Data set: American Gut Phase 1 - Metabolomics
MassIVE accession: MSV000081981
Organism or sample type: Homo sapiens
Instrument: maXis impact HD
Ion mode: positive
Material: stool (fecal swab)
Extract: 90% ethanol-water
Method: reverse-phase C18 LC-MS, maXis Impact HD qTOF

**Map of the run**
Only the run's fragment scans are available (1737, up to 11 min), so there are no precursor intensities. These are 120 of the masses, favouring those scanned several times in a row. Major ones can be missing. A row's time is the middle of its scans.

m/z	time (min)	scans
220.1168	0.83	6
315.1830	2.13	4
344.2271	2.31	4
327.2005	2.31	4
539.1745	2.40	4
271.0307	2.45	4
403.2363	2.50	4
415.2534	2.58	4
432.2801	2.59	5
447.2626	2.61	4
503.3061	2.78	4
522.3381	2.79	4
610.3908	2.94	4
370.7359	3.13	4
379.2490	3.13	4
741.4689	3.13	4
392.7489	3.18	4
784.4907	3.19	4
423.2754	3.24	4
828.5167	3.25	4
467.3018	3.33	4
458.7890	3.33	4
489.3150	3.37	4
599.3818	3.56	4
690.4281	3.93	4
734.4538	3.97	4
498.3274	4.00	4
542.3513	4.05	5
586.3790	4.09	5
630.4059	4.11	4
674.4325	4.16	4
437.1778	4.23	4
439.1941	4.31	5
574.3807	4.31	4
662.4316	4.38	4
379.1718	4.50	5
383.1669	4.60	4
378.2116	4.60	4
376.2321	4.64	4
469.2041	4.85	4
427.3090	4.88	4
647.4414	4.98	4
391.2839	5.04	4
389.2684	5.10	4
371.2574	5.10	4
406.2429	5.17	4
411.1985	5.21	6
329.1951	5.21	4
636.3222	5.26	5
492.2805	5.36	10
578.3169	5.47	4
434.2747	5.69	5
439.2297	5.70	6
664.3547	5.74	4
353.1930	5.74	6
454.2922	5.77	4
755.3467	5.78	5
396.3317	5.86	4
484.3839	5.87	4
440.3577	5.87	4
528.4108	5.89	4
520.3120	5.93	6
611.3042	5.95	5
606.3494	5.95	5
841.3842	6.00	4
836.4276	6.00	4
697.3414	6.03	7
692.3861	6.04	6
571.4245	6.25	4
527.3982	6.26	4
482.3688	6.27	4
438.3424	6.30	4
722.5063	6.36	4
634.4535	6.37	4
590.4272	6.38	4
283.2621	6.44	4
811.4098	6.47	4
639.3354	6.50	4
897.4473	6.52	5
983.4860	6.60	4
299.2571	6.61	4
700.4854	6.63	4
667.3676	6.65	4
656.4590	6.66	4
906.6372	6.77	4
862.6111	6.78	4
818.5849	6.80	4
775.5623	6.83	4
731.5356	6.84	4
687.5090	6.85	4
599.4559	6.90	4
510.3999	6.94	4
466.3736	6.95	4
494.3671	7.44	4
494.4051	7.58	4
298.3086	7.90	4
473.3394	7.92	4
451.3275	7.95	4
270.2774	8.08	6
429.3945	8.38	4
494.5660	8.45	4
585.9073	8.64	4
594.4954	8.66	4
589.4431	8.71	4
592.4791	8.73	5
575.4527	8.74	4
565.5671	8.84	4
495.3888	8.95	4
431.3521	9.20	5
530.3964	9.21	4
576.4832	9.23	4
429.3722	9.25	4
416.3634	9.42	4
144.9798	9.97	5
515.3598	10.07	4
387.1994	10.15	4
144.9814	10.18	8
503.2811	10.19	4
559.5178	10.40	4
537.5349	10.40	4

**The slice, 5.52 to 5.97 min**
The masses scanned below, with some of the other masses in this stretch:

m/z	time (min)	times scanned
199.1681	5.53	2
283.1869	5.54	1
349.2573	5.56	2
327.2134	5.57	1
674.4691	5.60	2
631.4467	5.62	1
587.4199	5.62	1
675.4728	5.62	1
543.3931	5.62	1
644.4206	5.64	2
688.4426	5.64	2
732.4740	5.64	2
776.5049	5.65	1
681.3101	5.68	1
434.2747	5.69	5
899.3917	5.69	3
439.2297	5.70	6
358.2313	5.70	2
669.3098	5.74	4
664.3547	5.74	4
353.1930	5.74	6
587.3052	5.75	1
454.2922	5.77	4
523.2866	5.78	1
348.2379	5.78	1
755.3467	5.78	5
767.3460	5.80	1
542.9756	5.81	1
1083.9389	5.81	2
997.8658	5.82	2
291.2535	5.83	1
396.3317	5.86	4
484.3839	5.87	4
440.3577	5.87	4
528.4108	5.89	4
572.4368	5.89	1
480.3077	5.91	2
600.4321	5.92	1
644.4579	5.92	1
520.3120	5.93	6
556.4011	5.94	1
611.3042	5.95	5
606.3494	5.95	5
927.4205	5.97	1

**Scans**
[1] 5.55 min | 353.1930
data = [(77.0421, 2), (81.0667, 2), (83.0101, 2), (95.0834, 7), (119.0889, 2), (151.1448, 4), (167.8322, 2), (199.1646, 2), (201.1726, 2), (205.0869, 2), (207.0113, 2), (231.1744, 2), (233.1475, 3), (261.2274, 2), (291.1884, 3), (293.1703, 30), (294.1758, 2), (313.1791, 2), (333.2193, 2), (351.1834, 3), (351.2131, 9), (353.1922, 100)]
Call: Ion formula C17H30NaO6+; adduct and structure open. A better scan would help confirm this. (p = 0.90).
Assigned peaks: 83.0101: C2H4NaO2+; 231.1744: C16H23O+; 293.1703: C15H26NaO4+ (C2H4O2 lost); 353.1922: precursor

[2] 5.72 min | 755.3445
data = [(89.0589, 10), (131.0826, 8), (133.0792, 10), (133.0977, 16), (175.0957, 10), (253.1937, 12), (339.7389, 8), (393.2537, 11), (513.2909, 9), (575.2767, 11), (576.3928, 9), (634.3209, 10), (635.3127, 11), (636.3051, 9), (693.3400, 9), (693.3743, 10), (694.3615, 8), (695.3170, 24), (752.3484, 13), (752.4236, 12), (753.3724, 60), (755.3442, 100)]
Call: Ion formula probably C35H56NaO16+. This ion alone may not settle the call.

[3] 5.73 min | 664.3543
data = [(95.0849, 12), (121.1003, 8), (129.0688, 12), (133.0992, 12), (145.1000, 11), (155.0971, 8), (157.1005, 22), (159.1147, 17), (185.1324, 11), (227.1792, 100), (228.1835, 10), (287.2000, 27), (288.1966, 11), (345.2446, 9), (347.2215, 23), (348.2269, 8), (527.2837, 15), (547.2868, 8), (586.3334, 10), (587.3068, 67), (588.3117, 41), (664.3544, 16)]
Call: Ion formula probably C31H54NO14+. This ion alone may not settle the call. (p = 0.79).
Assigned peaks: 95.0849: C7H11+; 121.1003: C9H13+; 129.0688: C10H9+; 145.1000: C11H13+; 157.1005: C12H13+; 185.1324: C14H17+; 227.1792: C17H23+; 287.2000: C19H27O2+; 288.1966: C18H26NO2+; 347.2215: C21H31O4+; 527.2837: C27H43O10+ (C4H11NO4 lost); 547.2868: C30H43O9+; 586.3334: C30H50O11+•; 587.3068: C29H47O12+ (C2H7NO2 lost); 588.3117: C29H48O12+•; 664.3544: precursor

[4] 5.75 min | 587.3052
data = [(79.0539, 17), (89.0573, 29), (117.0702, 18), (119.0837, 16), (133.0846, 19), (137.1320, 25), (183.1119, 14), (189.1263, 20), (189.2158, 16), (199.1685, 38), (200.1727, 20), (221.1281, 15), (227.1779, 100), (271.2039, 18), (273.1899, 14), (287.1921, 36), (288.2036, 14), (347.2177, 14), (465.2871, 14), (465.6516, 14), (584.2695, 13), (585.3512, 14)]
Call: Ion formula probably C29H47O12+. A better scan would help confirm this. Some main peaks are unassigned, so the spectrum may be mixed.

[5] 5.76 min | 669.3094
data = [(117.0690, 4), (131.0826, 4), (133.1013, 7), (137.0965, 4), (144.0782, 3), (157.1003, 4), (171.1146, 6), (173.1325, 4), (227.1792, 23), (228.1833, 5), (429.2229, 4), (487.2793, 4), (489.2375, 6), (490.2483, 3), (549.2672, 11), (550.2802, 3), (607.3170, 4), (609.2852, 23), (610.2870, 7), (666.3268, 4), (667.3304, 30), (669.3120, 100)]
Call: Ion formula probably C31H50NaO14+. (p = 0.71).
Assigned peaks: 117.0690: C9H9+; 133.1013: C10H13+; 137.0965: C9H13O+; 157.1003: C12H13+; 173.1325: C13H17+; 227.1792: C17H23+; 429.2229: C23H34NaO6+; 609.2852: C29H46NaO12+ (C2H4O2 lost); 669.3120: precursor

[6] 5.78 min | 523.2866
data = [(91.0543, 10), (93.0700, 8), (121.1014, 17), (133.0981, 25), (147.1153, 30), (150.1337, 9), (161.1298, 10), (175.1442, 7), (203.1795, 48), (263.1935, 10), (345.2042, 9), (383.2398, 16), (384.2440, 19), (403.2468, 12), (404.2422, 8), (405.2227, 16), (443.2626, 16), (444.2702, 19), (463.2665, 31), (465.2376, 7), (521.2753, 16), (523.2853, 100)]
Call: Ion formula probably C26H44NaO9+. A better scan would help confirm this. (p = 0.79).
Assigned peaks: 91.0543: C7H7+; 93.0700: C7H9+; 121.1014: C9H13+; 203.1795: C15H23+; 345.2042: C19H30NaO4+ (C7H14O5 lost); 405.2227: C21H34NaO6+ (C5H10O3 lost); 463.2665: C24H40NaO7+ (C2H4O2 lost); 523.2853: precursor

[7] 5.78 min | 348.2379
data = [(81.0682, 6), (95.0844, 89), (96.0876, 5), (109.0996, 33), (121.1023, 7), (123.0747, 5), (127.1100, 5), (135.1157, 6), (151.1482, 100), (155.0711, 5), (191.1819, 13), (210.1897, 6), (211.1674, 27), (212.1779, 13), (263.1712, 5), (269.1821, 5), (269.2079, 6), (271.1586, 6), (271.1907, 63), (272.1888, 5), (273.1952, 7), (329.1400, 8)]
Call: Ion formula probably C17H34NO6+. A better scan would help confirm this. (p = 0.89).
Assigned peaks: 95.0844: C7H11+; 135.1157: C10H15+; 151.1482: C11H19+ (C6H15NO6 lost); 271.1907: C15H27O4+ (C2H7NO2 lost)

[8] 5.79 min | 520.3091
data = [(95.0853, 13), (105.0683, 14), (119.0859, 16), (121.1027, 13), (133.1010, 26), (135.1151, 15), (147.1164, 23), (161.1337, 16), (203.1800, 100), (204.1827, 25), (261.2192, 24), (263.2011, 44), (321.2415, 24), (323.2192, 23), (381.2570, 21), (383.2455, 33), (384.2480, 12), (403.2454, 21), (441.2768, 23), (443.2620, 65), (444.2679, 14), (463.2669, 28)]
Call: Ion formula C25H46NO10+; adduct and structure open. A better scan would help confirm this. (p = 0.93).
Assigned peaks: 95.0853: C7H11+; 119.0859: C9H11+; 133.1010: C10H13+; 147.1164: C11H15+; 203.1800: C15H23+; 261.2192: C18H29O+; 263.2011: C17H27O2+; 321.2415: C20H33O3+ (C5H13NO7 lost); 323.2192: C19H31O4+ (C6H15NO6 lost); 383.2455: C24H33NO3+•; 403.2454: C24H35O5+; 443.2620: C23H39O8+ (C2H7NO2 lost)

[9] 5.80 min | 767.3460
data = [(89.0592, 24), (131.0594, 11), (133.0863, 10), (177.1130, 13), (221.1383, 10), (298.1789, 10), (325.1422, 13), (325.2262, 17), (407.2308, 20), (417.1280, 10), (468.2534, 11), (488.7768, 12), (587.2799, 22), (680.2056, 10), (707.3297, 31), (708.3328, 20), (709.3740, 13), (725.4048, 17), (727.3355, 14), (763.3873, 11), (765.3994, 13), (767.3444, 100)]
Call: Ion formula probably C36H56NaO16+. A better scan would help confirm this.

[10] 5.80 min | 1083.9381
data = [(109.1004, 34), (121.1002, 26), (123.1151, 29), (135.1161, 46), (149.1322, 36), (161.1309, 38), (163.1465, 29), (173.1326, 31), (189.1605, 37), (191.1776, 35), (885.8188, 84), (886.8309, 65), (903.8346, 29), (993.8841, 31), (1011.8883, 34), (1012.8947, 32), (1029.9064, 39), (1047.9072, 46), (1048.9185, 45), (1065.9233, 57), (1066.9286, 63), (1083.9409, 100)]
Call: Ion formula probably C65H127O11+. (p = 0.76).
Chance of each structure for C65H126O11 [M+H]+: Hypsiziprenol-A13, C=CC(C)(O)CCC=C(C)CCCC(C)(O)CCCC(C)(O)CCCC(C)(O)CCCC(C)(O)CCCC(C)(O)CCCC(C)(O)CCCC(C)(O)CCCC(C)(O)CCCC(C)(O)CCCC(C)(O)CCC=C(C)C, p=34%; not listed, p=66%
Assigned peaks: 109.1004: C8H13+; 121.1002: C9H13+; 135.1161: C10H15+; 149.1322: C11H17+; 173.1326: C13H17+; 886.8309: C58H110O5+•; 903.8346: C58H111O6+ (C7H16O5 lost); 993.8841: C65H117O6+; 1011.8883: C65H119O7+; 1012.8947: C65H120O7+•; 1029.9064: C65H121O8+ (3 H2O lost); 1048.9185: C65H124O9+•; 1065.9233: C65H125O10+ (H2O lost); 1083.9409: precursor

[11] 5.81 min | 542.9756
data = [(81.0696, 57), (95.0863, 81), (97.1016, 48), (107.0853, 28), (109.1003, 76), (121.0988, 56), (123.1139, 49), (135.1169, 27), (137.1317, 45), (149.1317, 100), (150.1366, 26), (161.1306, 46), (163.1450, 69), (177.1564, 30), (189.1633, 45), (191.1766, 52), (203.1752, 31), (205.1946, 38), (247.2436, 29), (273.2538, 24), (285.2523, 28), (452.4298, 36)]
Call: Low-mass fragments fit 149.1317 C11H17+, 137.1317 C10H17+, 135.1169 C10H15+, 109.1003 C8H13+, 107.0853 C8H11+, 97.1016 C7H13+, 95.0863 C7H11+, 81.0696 C6H9+.

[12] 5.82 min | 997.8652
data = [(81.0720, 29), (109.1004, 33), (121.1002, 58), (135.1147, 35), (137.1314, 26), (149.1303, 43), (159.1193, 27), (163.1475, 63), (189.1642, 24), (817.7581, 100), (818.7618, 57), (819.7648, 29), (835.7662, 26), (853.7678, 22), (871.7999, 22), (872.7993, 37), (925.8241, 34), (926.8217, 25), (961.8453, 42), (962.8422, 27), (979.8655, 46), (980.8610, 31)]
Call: Ion formula probably C60H117O10+.

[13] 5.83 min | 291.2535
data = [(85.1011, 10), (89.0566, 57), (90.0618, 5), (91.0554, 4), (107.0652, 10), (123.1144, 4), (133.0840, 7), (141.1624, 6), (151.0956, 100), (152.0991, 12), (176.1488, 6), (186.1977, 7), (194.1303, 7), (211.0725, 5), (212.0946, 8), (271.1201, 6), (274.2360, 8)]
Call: C16H35O4+; most likely C16H34O4 as [M+H]+. No structure assigned. (p = 0.91). Likely class: Organooxygen compounds. A better scan would help confirm this.
Chance of each structure for C16H34O4 [M+H]+: 2-[2-(2-decoxyethoxy)ethoxy]ethanol, CCCCCCCCCCOCCOCCOCCO, p=44%; 2-[2-(2-decan-2-yloxyethoxy)ethoxy]ethanol, CCCCCCCCC(C)OCCOCCOCCO, p=13%; 2-[2-(2-decan-3-yloxyethoxy)ethoxy]ethanol, CCCCCCCC(CC)OCCOCCOCCO, p=4%; not listed, p=39%
Assigned peaks: 85.1011: C6H13+; 151.0956: C6H15O4+ (C10H20 lost)

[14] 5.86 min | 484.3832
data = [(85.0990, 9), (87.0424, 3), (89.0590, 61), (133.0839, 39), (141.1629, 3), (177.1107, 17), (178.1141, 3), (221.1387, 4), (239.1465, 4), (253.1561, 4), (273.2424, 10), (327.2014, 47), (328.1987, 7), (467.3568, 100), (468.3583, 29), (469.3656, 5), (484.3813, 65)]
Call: Ion formula probably C24H54NO8+. A better scan would help confirm this. (p = 0.73).
Chance of each structure for C24H50O8 [M+NH4]+: CCCCCCCCCCOCCOCCOCCOCCOCCOCCOCCO, p=27%; CCCCCCCCCCC(O)COCCOCCOCCOCCOCCOCCO, p=4%; not listed, p=69%
Assigned peaks: 89.0590: C4H9O2+; 327.2014: C14H31O8+ (C10H23N lost); 467.3568: C24H51O8+ (NH3 lost); 484.3813: precursor

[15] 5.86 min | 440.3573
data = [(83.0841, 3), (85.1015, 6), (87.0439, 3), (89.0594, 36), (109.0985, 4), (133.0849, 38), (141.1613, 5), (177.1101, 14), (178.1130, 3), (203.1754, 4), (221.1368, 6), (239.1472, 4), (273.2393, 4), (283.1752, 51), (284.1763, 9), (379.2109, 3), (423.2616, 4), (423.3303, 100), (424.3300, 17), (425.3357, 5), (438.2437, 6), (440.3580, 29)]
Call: Tentatively CCCCCCCCCCOCCOCCOCCOCCOCCOCCO or a related isomer (C22H46O7, [M+NH4]+). (p = 0.61). Likely class: Organooxygen compounds.
Assigned peaks: 85.1015: C6H13+; 89.0594: C4H9O2+; 133.0849: C6H13O3+; 221.1368: C10H21O5+; 283.1752: C12H27O7+ (C10H23N lost); 423.3303: C22H47O7+ (NH3 lost); 440.3580: precursor

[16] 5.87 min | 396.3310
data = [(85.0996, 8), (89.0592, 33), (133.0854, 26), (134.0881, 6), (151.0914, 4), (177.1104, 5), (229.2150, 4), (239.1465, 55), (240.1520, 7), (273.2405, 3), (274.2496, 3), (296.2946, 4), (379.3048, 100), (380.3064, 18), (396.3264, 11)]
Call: Tentatively 2-[2-[2-[2-(2-decoxyethoxy)ethoxy]ethoxy]ethoxy]ethanol, CCCCCCCCCCOCCOCCOCCOCCOCCO or a related isomer (C20H42O6, [M+NH4]+). (p = 0.52). Likely class: Organooxygen compounds. A better scan would help confirm this.
Assigned peaks: 89.0592: C4H9O2+; 133.0854: C6H13O3+; 296.2946: C19H38NO+; 379.3048: C20H43O6+ (NH3 lost)

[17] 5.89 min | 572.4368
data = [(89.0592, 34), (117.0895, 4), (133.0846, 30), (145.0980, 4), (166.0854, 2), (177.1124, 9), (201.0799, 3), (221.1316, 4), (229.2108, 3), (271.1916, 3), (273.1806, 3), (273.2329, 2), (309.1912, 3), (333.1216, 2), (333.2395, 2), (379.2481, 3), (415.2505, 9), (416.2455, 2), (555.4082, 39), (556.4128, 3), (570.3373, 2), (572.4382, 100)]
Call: Ion formula probably C28H62NO10+. A better scan would help confirm this. (p = 0.82).
Chance of each structure for C28H58O10 [M+NH4]+: CCCCCCCCCCOCCOCCOCCOCCOCCOCCOCCOCCOCCO, p=13%; not listed, p=87%
Assigned peaks: 89.0592: C4H9O2+; 166.0854: C9H12NO2+; 221.1316: C17H17+; 271.1916: C15H27O4+; 309.1912: C14H29O7+; 415.2505: C18H39O10+ (C10H23N lost); 555.4082: C28H59O10+ (NH3 lost); 572.4382: precursor

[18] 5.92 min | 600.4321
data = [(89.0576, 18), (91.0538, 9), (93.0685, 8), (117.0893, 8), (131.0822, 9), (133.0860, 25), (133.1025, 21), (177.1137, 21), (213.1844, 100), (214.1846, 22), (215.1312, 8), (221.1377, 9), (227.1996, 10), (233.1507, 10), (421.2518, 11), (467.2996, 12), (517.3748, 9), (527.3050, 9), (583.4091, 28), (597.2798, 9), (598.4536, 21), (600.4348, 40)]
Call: Ion formula C29H62NO11+; adduct and structure open. A better scan would help confirm this. (p = 0.96).
Assigned peaks: 91.0538: C7H7+; 133.0860: C6H13O3+; 213.1844: C13H25O2+; 221.1377: C10H21O5+; 227.1996: C14H27O2+; 517.3748: C28H53O8+; 600.4348: precursor

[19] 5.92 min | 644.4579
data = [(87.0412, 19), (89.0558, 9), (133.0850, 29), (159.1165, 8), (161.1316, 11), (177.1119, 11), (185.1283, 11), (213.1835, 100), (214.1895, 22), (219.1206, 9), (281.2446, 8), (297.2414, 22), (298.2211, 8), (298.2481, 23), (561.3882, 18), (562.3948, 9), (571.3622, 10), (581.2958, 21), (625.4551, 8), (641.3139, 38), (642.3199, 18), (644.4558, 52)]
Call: C31H66NO12+; most likely C31H62O12 as [M+NH4]+. No structure assigned. A better scan would help confirm this. (p = 0.91).
Chance of each structure for C31H62O12 [M+NH4]+: CCCCCCCCCCC(=O)OCCOCCOCCOCCOCCOCCOCCOCCOCCOCCO (in silico), p=17%; not listed, p=83%
Assigned peaks: 133.0850: C6H13O3+; 159.1165: C12H15+; 161.1316: C12H17+; 213.1835: C13H25O2+; 297.2414: C18H33O3+; 562.3948: C29H56NO9+; 644.4558: precursor

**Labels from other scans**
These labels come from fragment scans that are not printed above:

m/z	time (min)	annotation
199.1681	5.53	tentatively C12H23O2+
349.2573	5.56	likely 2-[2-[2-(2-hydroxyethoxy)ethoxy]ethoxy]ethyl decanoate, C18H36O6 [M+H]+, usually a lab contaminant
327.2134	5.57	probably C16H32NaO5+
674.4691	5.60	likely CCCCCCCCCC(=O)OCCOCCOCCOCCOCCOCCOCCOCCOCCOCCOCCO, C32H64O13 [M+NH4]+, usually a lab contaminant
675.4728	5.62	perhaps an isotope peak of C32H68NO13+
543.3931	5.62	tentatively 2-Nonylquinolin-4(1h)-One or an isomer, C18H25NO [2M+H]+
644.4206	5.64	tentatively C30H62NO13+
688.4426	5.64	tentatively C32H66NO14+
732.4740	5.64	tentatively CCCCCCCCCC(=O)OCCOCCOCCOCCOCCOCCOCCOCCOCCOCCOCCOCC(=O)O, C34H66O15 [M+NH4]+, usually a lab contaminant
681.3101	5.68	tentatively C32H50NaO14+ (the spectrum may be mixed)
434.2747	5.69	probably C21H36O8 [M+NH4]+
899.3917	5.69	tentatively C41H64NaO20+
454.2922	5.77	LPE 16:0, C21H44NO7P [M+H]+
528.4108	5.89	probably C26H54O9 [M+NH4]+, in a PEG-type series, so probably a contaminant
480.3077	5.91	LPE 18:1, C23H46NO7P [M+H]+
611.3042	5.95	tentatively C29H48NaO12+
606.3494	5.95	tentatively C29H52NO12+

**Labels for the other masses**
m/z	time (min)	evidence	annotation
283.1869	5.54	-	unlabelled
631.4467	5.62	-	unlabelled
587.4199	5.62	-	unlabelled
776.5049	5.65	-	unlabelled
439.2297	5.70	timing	probably [M+Na]+ of the molecule that gives 434.2747 (C21H36O8)
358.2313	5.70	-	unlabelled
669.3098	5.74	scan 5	tentatively C31H50NaO14+
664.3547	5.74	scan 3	tentatively C31H54NO14+
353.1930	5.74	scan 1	probably C17H30NaO6+
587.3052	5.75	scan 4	tentatively C29H47O12+ (the spectrum may be mixed)
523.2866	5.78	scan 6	tentatively C26H44NaO9+
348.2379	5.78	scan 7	tentatively C17H34NO6+
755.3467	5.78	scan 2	tentatively C35H56NaO16+
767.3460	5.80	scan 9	tentatively C36H56NaO16+
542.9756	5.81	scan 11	unlabelled
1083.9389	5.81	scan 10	tentatively C65H127O11+
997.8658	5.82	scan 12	tentatively C60H117O10+
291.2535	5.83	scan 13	probably C16H34O4 [M+H]+
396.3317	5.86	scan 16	tentatively 2-[2-[2-[2-(2-decoxyethoxy)ethoxy]ethoxy]ethoxy]ethanol or an isomer, C20H42O6 [M+NH4]+, usually a lab contaminant
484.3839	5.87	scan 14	tentatively C24H54NO8+, in a PEG-type series, so probably a contaminant
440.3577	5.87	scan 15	tentatively CCCCCCCCCCOCCOCCOCCOCCOCCOCCO or an isomer, C22H46O7 [M+NH4]+, usually a lab contaminant
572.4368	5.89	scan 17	tentatively C28H62NO10+, in a PEG-type series, so probably a contaminant
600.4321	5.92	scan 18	probably C29H62NO11+
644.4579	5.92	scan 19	probably C31H62O12 [M+NH4]+
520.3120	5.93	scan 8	probably C25H46NO10+
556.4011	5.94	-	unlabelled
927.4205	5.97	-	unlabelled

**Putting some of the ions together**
- At 5.69 min, 2 masses probably come from one molecule, C21H36O8: 434.2747 [M+NH4]+ and 439.2297 [M+Na]+.